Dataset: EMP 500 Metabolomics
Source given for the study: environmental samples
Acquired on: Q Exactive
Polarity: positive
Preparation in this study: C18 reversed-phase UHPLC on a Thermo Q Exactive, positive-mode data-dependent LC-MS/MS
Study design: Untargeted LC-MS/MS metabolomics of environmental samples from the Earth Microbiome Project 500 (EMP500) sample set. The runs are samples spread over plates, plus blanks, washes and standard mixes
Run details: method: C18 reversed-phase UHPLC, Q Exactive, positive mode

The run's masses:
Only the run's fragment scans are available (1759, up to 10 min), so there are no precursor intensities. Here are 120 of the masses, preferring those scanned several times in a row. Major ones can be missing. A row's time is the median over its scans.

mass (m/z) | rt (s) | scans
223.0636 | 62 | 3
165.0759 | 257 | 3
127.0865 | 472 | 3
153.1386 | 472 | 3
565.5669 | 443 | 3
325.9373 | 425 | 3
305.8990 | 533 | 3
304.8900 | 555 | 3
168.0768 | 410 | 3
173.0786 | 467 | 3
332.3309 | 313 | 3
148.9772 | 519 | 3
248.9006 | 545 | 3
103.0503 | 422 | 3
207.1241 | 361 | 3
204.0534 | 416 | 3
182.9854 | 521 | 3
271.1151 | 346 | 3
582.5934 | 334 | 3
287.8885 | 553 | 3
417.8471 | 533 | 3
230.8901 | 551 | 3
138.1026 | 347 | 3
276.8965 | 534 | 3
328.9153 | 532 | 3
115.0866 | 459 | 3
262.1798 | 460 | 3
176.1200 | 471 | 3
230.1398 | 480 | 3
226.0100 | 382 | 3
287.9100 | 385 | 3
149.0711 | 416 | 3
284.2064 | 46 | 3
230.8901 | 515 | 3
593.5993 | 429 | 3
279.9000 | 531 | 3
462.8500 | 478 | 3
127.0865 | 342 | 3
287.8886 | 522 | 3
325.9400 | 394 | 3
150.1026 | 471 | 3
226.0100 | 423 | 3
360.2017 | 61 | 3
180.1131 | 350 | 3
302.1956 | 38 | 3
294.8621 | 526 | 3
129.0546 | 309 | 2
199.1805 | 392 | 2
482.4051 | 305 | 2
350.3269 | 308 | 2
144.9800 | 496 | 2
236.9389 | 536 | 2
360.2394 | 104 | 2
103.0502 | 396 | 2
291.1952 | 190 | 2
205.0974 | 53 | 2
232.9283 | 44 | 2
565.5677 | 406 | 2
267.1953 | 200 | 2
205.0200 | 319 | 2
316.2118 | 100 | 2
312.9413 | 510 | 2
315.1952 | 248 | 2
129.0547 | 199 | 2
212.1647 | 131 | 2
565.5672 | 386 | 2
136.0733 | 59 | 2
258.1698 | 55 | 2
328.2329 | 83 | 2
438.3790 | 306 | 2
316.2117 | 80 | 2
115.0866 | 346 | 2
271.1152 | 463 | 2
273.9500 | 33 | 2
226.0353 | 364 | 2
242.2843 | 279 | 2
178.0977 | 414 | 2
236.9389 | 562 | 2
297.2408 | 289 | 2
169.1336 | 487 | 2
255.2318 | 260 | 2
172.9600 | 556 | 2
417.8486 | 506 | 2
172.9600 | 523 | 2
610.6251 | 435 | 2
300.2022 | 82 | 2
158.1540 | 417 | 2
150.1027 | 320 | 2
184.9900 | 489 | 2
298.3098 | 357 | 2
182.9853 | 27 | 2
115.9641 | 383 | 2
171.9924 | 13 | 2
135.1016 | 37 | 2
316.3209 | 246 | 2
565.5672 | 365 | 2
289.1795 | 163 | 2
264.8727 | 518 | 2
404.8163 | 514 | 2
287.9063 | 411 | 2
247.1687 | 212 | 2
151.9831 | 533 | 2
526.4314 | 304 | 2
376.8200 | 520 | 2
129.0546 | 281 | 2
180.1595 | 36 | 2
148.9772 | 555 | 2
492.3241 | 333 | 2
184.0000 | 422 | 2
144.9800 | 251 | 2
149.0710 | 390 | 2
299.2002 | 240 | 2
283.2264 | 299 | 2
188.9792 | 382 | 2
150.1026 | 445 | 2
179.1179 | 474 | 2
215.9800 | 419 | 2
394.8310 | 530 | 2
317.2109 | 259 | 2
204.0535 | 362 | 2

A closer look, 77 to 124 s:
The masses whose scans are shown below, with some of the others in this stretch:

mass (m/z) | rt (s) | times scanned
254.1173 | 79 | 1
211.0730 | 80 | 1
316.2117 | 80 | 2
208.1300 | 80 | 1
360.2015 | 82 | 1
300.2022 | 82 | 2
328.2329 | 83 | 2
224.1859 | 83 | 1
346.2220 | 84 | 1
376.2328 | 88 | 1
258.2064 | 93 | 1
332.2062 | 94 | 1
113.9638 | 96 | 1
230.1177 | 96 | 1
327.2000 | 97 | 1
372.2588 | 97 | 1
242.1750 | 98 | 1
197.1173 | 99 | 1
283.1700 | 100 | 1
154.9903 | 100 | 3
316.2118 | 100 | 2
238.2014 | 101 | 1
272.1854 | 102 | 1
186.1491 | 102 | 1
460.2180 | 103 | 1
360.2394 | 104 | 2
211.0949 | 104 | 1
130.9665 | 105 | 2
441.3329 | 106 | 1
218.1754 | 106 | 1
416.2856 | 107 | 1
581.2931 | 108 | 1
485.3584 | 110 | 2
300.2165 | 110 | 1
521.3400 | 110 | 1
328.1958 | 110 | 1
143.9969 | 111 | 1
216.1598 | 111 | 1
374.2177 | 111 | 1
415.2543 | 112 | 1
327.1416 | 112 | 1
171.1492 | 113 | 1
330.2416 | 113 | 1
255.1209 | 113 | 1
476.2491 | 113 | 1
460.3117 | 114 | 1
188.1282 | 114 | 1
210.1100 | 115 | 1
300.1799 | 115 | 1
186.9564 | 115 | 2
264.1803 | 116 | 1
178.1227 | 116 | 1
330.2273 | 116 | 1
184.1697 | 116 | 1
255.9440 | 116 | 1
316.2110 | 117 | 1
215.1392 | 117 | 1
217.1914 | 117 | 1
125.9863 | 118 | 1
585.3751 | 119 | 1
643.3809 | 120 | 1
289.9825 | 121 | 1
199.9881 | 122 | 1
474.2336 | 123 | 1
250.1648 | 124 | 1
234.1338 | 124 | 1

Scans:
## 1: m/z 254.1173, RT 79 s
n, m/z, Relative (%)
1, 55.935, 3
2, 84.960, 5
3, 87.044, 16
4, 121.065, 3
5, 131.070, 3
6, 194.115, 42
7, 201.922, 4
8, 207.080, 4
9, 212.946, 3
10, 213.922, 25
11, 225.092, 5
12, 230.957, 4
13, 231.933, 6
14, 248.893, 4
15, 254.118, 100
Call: By mass alone: 121.065 C8H9O+, 87.044 C4H7O2+. No confident formula. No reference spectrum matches.

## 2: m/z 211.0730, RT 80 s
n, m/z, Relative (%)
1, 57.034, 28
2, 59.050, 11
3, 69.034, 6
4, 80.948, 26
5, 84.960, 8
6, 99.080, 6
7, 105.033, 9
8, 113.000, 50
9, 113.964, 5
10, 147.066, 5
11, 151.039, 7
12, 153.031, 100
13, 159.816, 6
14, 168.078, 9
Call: Formula candidates: C7H16O5P+, score 0.67; C12H12NaO2+, score 0.19. Top candidate: [M+H]+ of C7H15O5P. Under C7H16O5P+: assigned product ions: 153.031 C4H10O4P+, 113.000 CH6O4P+, 105.033 C7H5O+, 99.080 C6H11O+, 69.034 C4H5O+, 59.050 C3H7O+, 57.034 C3H5O+. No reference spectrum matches.

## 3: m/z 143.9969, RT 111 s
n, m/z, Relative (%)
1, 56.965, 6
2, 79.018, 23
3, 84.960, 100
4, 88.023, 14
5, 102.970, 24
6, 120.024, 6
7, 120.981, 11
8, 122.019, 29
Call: Reads as inorganic or metal-containing ion. A better scan would help confirm this.

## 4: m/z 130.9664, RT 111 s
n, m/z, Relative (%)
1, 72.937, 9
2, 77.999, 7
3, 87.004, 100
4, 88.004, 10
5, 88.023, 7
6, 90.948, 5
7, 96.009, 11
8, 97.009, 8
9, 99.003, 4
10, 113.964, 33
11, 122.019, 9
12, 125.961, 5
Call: Probably not a sample metabolite as such: iron adduct ion, FeC2H5NO2+. A better scan would help confirm this.

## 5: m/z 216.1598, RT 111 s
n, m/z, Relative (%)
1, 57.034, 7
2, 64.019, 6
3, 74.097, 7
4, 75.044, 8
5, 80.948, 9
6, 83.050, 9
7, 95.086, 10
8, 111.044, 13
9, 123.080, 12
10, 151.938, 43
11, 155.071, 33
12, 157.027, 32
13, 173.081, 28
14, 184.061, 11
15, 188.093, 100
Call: Best ion formula, uncertain: C11H22NO3+. A better scan would help confirm this.

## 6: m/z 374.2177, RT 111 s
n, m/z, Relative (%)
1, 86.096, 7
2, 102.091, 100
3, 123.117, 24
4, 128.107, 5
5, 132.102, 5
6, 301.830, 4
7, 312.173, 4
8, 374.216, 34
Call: Best ion formula, uncertain: C18H32NO7+. A better scan would help confirm this.
Assigned peaks:
- 374.216 = precursor
- 132.102 = C6H14NO2+
- 128.107 = C7H14NO+
- 123.117 = C9H15+
- 102.091 = C5H12NO+
- 86.096 = C5H12N+

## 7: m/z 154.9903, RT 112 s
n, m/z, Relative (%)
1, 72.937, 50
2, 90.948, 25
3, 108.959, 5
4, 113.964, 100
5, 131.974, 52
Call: Reads as inorganic or metal-containing ion.

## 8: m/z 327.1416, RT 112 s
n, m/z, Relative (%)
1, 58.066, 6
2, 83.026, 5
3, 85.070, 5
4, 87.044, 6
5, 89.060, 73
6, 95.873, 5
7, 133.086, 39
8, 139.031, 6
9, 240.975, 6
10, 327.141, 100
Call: Best ion formula, uncertain: C14H24NaO7+. This ion alone may not settle the call.
Assigned peaks:
- 327.141 = precursor
- 133.086 = C6H13O3+ (C8H11NaO4 lost)
- 89.060 = C4H9O2+
- 87.044 = C4H7O2+

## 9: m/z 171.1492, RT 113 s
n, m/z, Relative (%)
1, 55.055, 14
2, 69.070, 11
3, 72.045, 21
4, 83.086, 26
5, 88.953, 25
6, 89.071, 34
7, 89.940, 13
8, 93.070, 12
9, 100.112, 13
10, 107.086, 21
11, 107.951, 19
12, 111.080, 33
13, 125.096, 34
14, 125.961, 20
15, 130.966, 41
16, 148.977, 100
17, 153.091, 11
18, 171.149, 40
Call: Best ion formula, uncertain: C9H19N2O+.

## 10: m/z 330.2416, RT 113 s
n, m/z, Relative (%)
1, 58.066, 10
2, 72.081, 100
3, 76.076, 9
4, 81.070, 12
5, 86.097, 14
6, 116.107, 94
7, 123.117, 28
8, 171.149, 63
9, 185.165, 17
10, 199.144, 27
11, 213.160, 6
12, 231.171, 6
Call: By mass alone: 123.117 C9H15+, 116.107 C6H14NO+, 86.097 C5H12N+, 81.070 C6H9+, 76.076 C3H10NO+, 72.081 C4H10N+, 58.066 C3H8N+. No confident formula. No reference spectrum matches.

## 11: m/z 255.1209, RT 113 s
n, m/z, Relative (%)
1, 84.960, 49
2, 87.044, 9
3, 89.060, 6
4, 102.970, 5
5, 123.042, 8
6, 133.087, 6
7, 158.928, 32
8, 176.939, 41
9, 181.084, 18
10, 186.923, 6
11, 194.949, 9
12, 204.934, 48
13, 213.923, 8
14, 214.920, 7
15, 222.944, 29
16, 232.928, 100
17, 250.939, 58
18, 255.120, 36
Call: Reads as inorganic or metal-containing ion.

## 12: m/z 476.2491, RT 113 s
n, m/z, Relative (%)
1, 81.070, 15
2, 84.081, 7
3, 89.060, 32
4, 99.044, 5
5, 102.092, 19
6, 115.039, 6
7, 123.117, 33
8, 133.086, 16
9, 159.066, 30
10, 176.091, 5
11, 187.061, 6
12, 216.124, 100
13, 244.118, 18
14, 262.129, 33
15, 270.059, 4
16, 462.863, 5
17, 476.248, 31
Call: Formula candidates: C22H38NO10+, score 0.90. Under C22H38NO10+: assigned product ions: 262.129 C11H20NO6+, 244.118 C11H18NO5+, 216.124 C10H18NO4+, 187.061 C8H11O5+, 176.091 C7H14NO4+, 159.066 C7H11O4+, 133.086 C6H13O3+, 123.117 C9H15+, 115.039 C5H7O3+, 99.044 C5H7O2+, 89.060 C4H9O2+, 81.070 C6H9+. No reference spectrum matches.

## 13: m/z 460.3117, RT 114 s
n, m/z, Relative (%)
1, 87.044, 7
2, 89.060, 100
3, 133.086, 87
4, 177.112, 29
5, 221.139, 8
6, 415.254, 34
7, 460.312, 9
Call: Tentatively PEG-10EO, CCOCCOCCOCCOCCOCCOCCOCCOCCOCCO (C20H42O10, [M+NH4]+). Likely class: Organooxygen compounds.
Candidates for C20H42O10 [M+NH4]+, with the chance of each:
- PEG-10EO, CCOCCOCCOCCOCCOCCOCCOCCOCCOCCO: 0.55
- not listed: 0.45
Assigned peaks:
- 460.312 = precursor
- 415.254 = C18H39O10+ (C2H7N lost)
- 221.139 = C10H21O5+
- 177.112 = C8H17O4+
- 133.086 = C6H13O3+
- 89.060 = C4H9O2+
- 87.044 = C4H7O2+

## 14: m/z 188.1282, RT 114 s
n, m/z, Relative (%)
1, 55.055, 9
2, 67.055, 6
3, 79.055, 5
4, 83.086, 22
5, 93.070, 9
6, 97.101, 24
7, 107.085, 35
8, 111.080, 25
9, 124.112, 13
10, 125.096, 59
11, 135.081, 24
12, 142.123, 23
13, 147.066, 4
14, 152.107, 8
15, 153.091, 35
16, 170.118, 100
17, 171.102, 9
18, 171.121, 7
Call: Tentatively 9-amino-9-oxononanoic acid, NC(=O)CCCCCCCC(=O)O (C9H17NO3, [M+H]+). Likely class: Fatty Acyls.
Candidates for C9H17NO3 [M+H]+, with the chance of each:
- 9-amino-9-oxononanoic acid, NC(=O)CCCCCCCC(=O)O: 0.52
- 8-amino-7-oxononanoic acid, CC(N)C(=O)CCCCCC(=O)O: 0.07
- 8-amino-2-methyl-8-oxooctanoic acid, CC(CCCCCC(N)=O)C(=O)O: 0.05
- not listed: 0.36
Assigned peaks:
- 171.102 = C9H15O3+ (NH3 lost)
- 170.118 = C9H16NO2+ (H2O lost)
- 153.091 = C9H13O2+ (H2O + NH3 lost)
- 152.107 = C9H14NO+ (2 H2O lost)
- 142.123 = C8H16NO+ (CH2O2 lost)
- 135.081 = C9H11O+ (2 H2O + NH3 lost)
- 125.096 = C8H13O+ (CH5NO2 lost)
- 124.112 = C8H14N+ (CH2O2 + H2O lost)
- 111.080 = C7H11O+ (C2H7NO2 lost)
- 107.085 = C8H11+
- 97.101 = C7H13+ (C2H5NO3 lost)
- 93.070 = C7H9+
- 83.086 = C6H11+ (C3H7NO3 lost)
- 79.055 = C6H7+
- 67.055 = C5H7+ (C4H11NO3 lost)
- 55.055 = C4H7+ (C5H11NO3 lost)

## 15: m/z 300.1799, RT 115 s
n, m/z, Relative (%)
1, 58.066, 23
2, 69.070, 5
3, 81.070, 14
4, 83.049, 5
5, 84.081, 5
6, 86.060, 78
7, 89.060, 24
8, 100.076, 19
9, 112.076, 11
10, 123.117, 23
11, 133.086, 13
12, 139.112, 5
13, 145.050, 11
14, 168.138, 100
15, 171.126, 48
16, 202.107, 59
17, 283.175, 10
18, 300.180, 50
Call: The ion is C15H26NO5+. A better scan would help confirm this.
Assigned peaks:
- 300.180 = precursor
- 202.107 = C9H16NO4+ (C6H10O lost)
- 168.138 = C10H18NO+ (C5H8O4 lost)
- 145.050 = C6H9O4+ (C9H17NO lost)
- 139.112 = C9H15O+ (C6H11NO4 lost)
- 133.086 = C6H13O3+ (C9H13NO2 lost)
- 123.117 = C9H15+ (C6H11NO5 lost)
- 89.060 = C4H9O2+
- 83.049 = C5H7O+
- 81.070 = C6H9+
- 69.070 = C5H9+

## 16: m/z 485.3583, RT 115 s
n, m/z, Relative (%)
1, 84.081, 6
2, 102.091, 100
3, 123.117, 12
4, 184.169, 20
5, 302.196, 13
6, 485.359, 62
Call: Likely CC1(C)CC(OC(=O)CCC(=O)OC2CC(C)(C)N(CCO)C(C)(C)C2)CC(C)(C)N1CCO (C26H48N2O6, [M+H]+).
Candidates for C26H48N2O6 [M+H]+, with the chance of each:
- CC1(C)CC(OC(=O)CCC(=O)OC2CC(C)(C)N(CCO)C(C)(C)C2)CC(C)(C)N1CCO: 0.72
- CCON1C(C)(C)CC(OC(=O)CCC(=O)OC2CC(C)(C)N(OCC)C(C)(C)C2)CC1(C)C: 0.04
- not listed: 0.24
Assigned peaks:
- 485.359 = precursor
- 302.196 = C15H28NO5+ from *OC(=O)CCC(=O)OC1CC(C)(C)N(CCO)C(C)(C)C1
- 184.169 = C11H22NO+ from *C1CC(C)(C)N(CCO)C(C)(C)C1
- 123.117 = C9H15+
- 102.091 = C5H12NO+
- 84.081 = C5H10N+ tetrahydropyridinium (piperidine type)

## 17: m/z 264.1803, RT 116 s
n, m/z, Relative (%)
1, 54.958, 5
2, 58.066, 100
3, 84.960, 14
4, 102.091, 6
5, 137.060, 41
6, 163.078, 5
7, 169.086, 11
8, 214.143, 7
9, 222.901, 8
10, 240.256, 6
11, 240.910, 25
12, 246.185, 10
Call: C12H26NO5+; most likely C12H25NO5 as [M+H]+. No structure assigned. Likely class: Carboxylic acids and derivatives. A better scan would help confirm this.
Candidates for C12H25NO5 [M+H]+, with the chance of each:
- CCCCCC(NCC(O)C(O)CO)C(=O)OC (in silico): 0.13
- not listed: 0.87
Assigned peaks:
- 214.143 = C11H20NO3+
- 169.086 = C9H13O3+
- 137.060 = C8H9O2+
- 102.091 = C5H12NO+ (C7H14O4 lost)
- 58.066 = C3H8N+

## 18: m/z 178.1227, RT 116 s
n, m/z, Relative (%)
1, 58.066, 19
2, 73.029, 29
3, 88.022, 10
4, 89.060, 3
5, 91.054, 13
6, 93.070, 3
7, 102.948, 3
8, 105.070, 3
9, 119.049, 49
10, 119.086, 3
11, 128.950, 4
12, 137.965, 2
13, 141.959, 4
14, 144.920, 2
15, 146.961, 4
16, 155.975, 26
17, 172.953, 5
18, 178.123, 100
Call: Tentatively trimethyl(phenacyl)azanium, C[N+](C)(C)CC(=O)c1ccccc1 (C11H16NO, [M]+).
Candidates for C11H16NO [M]+, with the chance of each:
- trimethyl(phenacyl)azanium, C[N+](C)(C)CC(=O)c1ccccc1: 0.54
- not listed: 0.46
Assigned peaks:
- 178.123 = precursor
- 119.086 = C9H11+ (C2H5NO lost)
- 119.049 = C8H7O+ (C3H9N lost)
- 105.070 = C8H9+ (C3H7NO lost)
- 93.070 = C7H9+ (C4H7NO lost)
- 91.054 = C7H7+ (C4H9NO lost)
- 58.066 = C3H8N+ (C8H8O lost)

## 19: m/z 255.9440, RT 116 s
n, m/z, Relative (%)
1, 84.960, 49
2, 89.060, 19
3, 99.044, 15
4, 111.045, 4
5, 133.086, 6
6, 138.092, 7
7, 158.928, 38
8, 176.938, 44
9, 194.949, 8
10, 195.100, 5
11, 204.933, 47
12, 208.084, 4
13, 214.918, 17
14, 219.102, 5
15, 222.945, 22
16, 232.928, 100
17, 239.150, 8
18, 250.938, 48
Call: Reads as inorganic or metal-containing ion.

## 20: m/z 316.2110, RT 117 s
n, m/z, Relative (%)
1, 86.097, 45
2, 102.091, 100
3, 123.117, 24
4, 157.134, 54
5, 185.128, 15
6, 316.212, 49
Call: C16H30NO5+; most likely C16H29NO5 as [M+H]+. No structure assigned. A better scan would help confirm this.
Candidates for C16H29NO5 [M+H]+, with the chance of each:
- COC(=O)CCC(=O)OCCN1C(C)(C)CC(O)CC1(C)C: 0.40
- C=C(CC(=O)OC)OOCCN1C(C)(C)CC(O)CC1(C)C: 0.05
- not listed: 0.55
Assigned peaks:
- 316.212 = precursor
- 123.117 = C9H15+ (C7H15NO5 lost)
- 102.091 = C5H12NO+
- 86.097 = C5H12N+

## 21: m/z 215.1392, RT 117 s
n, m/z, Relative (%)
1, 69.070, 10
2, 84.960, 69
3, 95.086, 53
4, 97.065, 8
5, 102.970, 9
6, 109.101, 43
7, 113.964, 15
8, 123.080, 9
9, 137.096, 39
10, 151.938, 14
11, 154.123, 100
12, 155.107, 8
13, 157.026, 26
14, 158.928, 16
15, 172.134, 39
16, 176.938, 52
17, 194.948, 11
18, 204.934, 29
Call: C10H19N2O3+; most likely C10H18N2O3 as [M+H]+. No structure assigned.
Candidates for C10H18N2O3 [M+H]+, with the chance of each:
- Dethiobiotin, CC1NC(=O)NC1CCCCCC(=O)O: 0.35
- not listed: 0.65
Assigned peaks:
- 172.134 = C9H18NO2+ (HNCO lost)
- 155.107 = C9H15O2+ (CH4N2O lost)
- 154.123 = C9H16NO+ (CH3NO2 lost)
- 137.096 = C9H13O+ (CH6N2O2 lost)
- 123.080 = C8H11O+ (C2H8N2O2 lost)
- 109.101 = C8H13+ (C2H6N2O3 lost)
- 97.065 = C6H9O+ (C4H10N2O2 lost)
- 95.086 = C7H11+ (C3H8N2O3 lost)
- 69.070 = C5H9+ (C5H10N2O3 lost)

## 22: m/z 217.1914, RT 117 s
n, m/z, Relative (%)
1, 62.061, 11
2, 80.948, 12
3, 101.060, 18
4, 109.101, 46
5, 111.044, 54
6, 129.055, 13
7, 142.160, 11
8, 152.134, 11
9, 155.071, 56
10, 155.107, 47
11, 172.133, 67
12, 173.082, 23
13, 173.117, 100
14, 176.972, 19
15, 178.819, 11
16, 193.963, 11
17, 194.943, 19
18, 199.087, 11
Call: The ion is C11H25N2O2+. A better scan would help confirm this.

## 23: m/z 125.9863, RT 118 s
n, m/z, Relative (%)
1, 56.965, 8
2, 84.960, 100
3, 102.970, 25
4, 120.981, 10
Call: Probably not a sample metabolite as such: calcium adduct ion, CaC3H4NO2+.

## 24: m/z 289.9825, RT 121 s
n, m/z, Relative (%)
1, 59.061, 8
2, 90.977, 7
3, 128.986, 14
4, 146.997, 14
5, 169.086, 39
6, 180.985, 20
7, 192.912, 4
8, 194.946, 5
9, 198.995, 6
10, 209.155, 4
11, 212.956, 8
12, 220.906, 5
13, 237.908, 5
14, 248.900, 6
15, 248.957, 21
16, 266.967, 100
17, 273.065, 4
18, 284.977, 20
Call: Reads as inorganic or metal-containing ion.

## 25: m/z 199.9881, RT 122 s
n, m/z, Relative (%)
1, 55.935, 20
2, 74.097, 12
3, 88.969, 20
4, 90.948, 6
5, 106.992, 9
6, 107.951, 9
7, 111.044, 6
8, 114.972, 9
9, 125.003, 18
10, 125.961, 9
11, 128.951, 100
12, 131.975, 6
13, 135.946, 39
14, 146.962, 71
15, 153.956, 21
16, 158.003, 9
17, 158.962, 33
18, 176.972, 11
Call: Reads as inorganic or metal-containing ion.

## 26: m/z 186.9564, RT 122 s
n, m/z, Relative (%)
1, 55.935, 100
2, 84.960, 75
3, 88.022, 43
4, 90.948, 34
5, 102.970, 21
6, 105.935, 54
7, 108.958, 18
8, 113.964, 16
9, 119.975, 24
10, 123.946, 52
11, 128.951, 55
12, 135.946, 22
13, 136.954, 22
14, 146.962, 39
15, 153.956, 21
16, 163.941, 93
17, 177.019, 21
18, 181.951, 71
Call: Reads as inorganic or metal-containing ion.

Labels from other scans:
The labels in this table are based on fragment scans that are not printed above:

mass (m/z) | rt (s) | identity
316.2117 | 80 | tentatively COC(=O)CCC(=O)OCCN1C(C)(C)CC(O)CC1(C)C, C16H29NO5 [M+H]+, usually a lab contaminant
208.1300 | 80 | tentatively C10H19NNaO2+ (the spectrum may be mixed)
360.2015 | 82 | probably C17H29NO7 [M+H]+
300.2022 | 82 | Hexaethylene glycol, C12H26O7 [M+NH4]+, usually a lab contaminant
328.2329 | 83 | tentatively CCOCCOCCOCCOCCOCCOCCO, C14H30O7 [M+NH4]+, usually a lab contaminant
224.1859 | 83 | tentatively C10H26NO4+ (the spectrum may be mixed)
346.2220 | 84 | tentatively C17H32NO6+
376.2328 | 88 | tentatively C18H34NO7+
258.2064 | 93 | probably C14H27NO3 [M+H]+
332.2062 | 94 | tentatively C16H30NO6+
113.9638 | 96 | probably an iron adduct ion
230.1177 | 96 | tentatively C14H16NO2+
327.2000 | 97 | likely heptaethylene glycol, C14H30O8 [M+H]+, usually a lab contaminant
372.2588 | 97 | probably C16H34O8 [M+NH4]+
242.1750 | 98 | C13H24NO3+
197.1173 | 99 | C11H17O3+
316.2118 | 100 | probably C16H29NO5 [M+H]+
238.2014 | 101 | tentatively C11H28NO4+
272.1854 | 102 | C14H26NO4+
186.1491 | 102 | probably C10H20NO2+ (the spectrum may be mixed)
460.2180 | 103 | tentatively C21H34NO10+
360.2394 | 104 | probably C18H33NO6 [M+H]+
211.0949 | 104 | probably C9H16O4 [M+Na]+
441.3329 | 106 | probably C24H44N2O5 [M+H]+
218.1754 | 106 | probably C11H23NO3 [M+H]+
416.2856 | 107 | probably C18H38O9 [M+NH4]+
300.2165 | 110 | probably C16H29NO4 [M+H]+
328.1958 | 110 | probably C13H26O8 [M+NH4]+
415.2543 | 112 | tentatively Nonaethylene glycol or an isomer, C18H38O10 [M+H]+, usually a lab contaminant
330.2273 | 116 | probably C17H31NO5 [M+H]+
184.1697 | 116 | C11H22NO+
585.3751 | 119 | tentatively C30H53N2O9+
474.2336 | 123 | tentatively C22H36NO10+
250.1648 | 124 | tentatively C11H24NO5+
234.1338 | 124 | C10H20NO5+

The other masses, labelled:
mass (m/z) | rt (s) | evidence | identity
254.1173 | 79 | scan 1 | unassigned
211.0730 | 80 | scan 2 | unassigned
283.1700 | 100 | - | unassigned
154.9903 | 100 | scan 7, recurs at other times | probably an inorganic or metal-containing ion (perhaps background, or a peak's tail)
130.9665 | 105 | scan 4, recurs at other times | probably an iron adduct ion (perhaps background, or a peak's tail)
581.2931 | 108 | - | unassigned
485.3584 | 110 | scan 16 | likely CC1(C)CC(OC(=O)CCC(=O)OC2CC(C)(C)N(CCO)C(C)(C)C2)CC(C)(C)N1CCO, C26H48N2O6 [M+H]+, usually a lab contaminant
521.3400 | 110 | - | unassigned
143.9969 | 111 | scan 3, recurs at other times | probably an inorganic or metal-containing ion (perhaps background, or a peak's tail)
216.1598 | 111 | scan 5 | tentatively C11H22NO3+
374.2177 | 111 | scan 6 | tentatively C18H32NO7+
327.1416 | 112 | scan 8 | tentatively C14H24NaO7+
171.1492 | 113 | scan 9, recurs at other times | tentatively C9H19N2O+ (perhaps background, or a peak's tail)
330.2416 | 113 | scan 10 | unassigned
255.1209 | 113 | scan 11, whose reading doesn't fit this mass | unassigned
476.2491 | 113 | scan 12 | unassigned
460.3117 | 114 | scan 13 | tentatively PEG-10EO, C20H42O10 [M+NH4]+, usually a lab contaminant
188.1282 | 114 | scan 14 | tentatively 9-amino-9-oxononanoic acid, C9H17NO3 [M+H]+
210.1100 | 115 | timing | probably [M+Na]+ of the molecule that gives 188.1282 (tentatively 9-amino-9-oxononanoic acid)
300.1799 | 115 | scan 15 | probably C15H26NO5+
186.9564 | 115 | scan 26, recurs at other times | probably an inorganic or metal-containing ion (perhaps background, or a peak's tail)
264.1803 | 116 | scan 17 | probably C12H25NO5 [M+H]+
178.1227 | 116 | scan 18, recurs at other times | tentatively trimethyl(phenacyl)azanium, C11H16NO [M]+ (perhaps background, or a peak's tail)
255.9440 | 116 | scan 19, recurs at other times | probably an inorganic or metal-containing ion (perhaps background, or a peak's tail)
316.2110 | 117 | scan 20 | probably C16H29NO5 [M+H]+
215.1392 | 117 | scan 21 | probably C10H18N2O3 [M+H]+
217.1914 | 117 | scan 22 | probably C11H25N2O2+
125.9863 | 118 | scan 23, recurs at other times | probably a calcium adduct ion (perhaps background, or a peak's tail)
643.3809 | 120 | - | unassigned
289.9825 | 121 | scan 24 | probably an inorganic or metal-containing ion
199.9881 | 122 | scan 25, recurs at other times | probably an inorganic or metal-containing ion (perhaps background, or a peak's tail)

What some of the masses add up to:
- At 114 s, 2 masses probably come from one molecule, tentatively 9-amino-9-oxononanoic acid (C9H17NO3): 188.1282 [M+H]+ and 210.1100 [M+Na]+.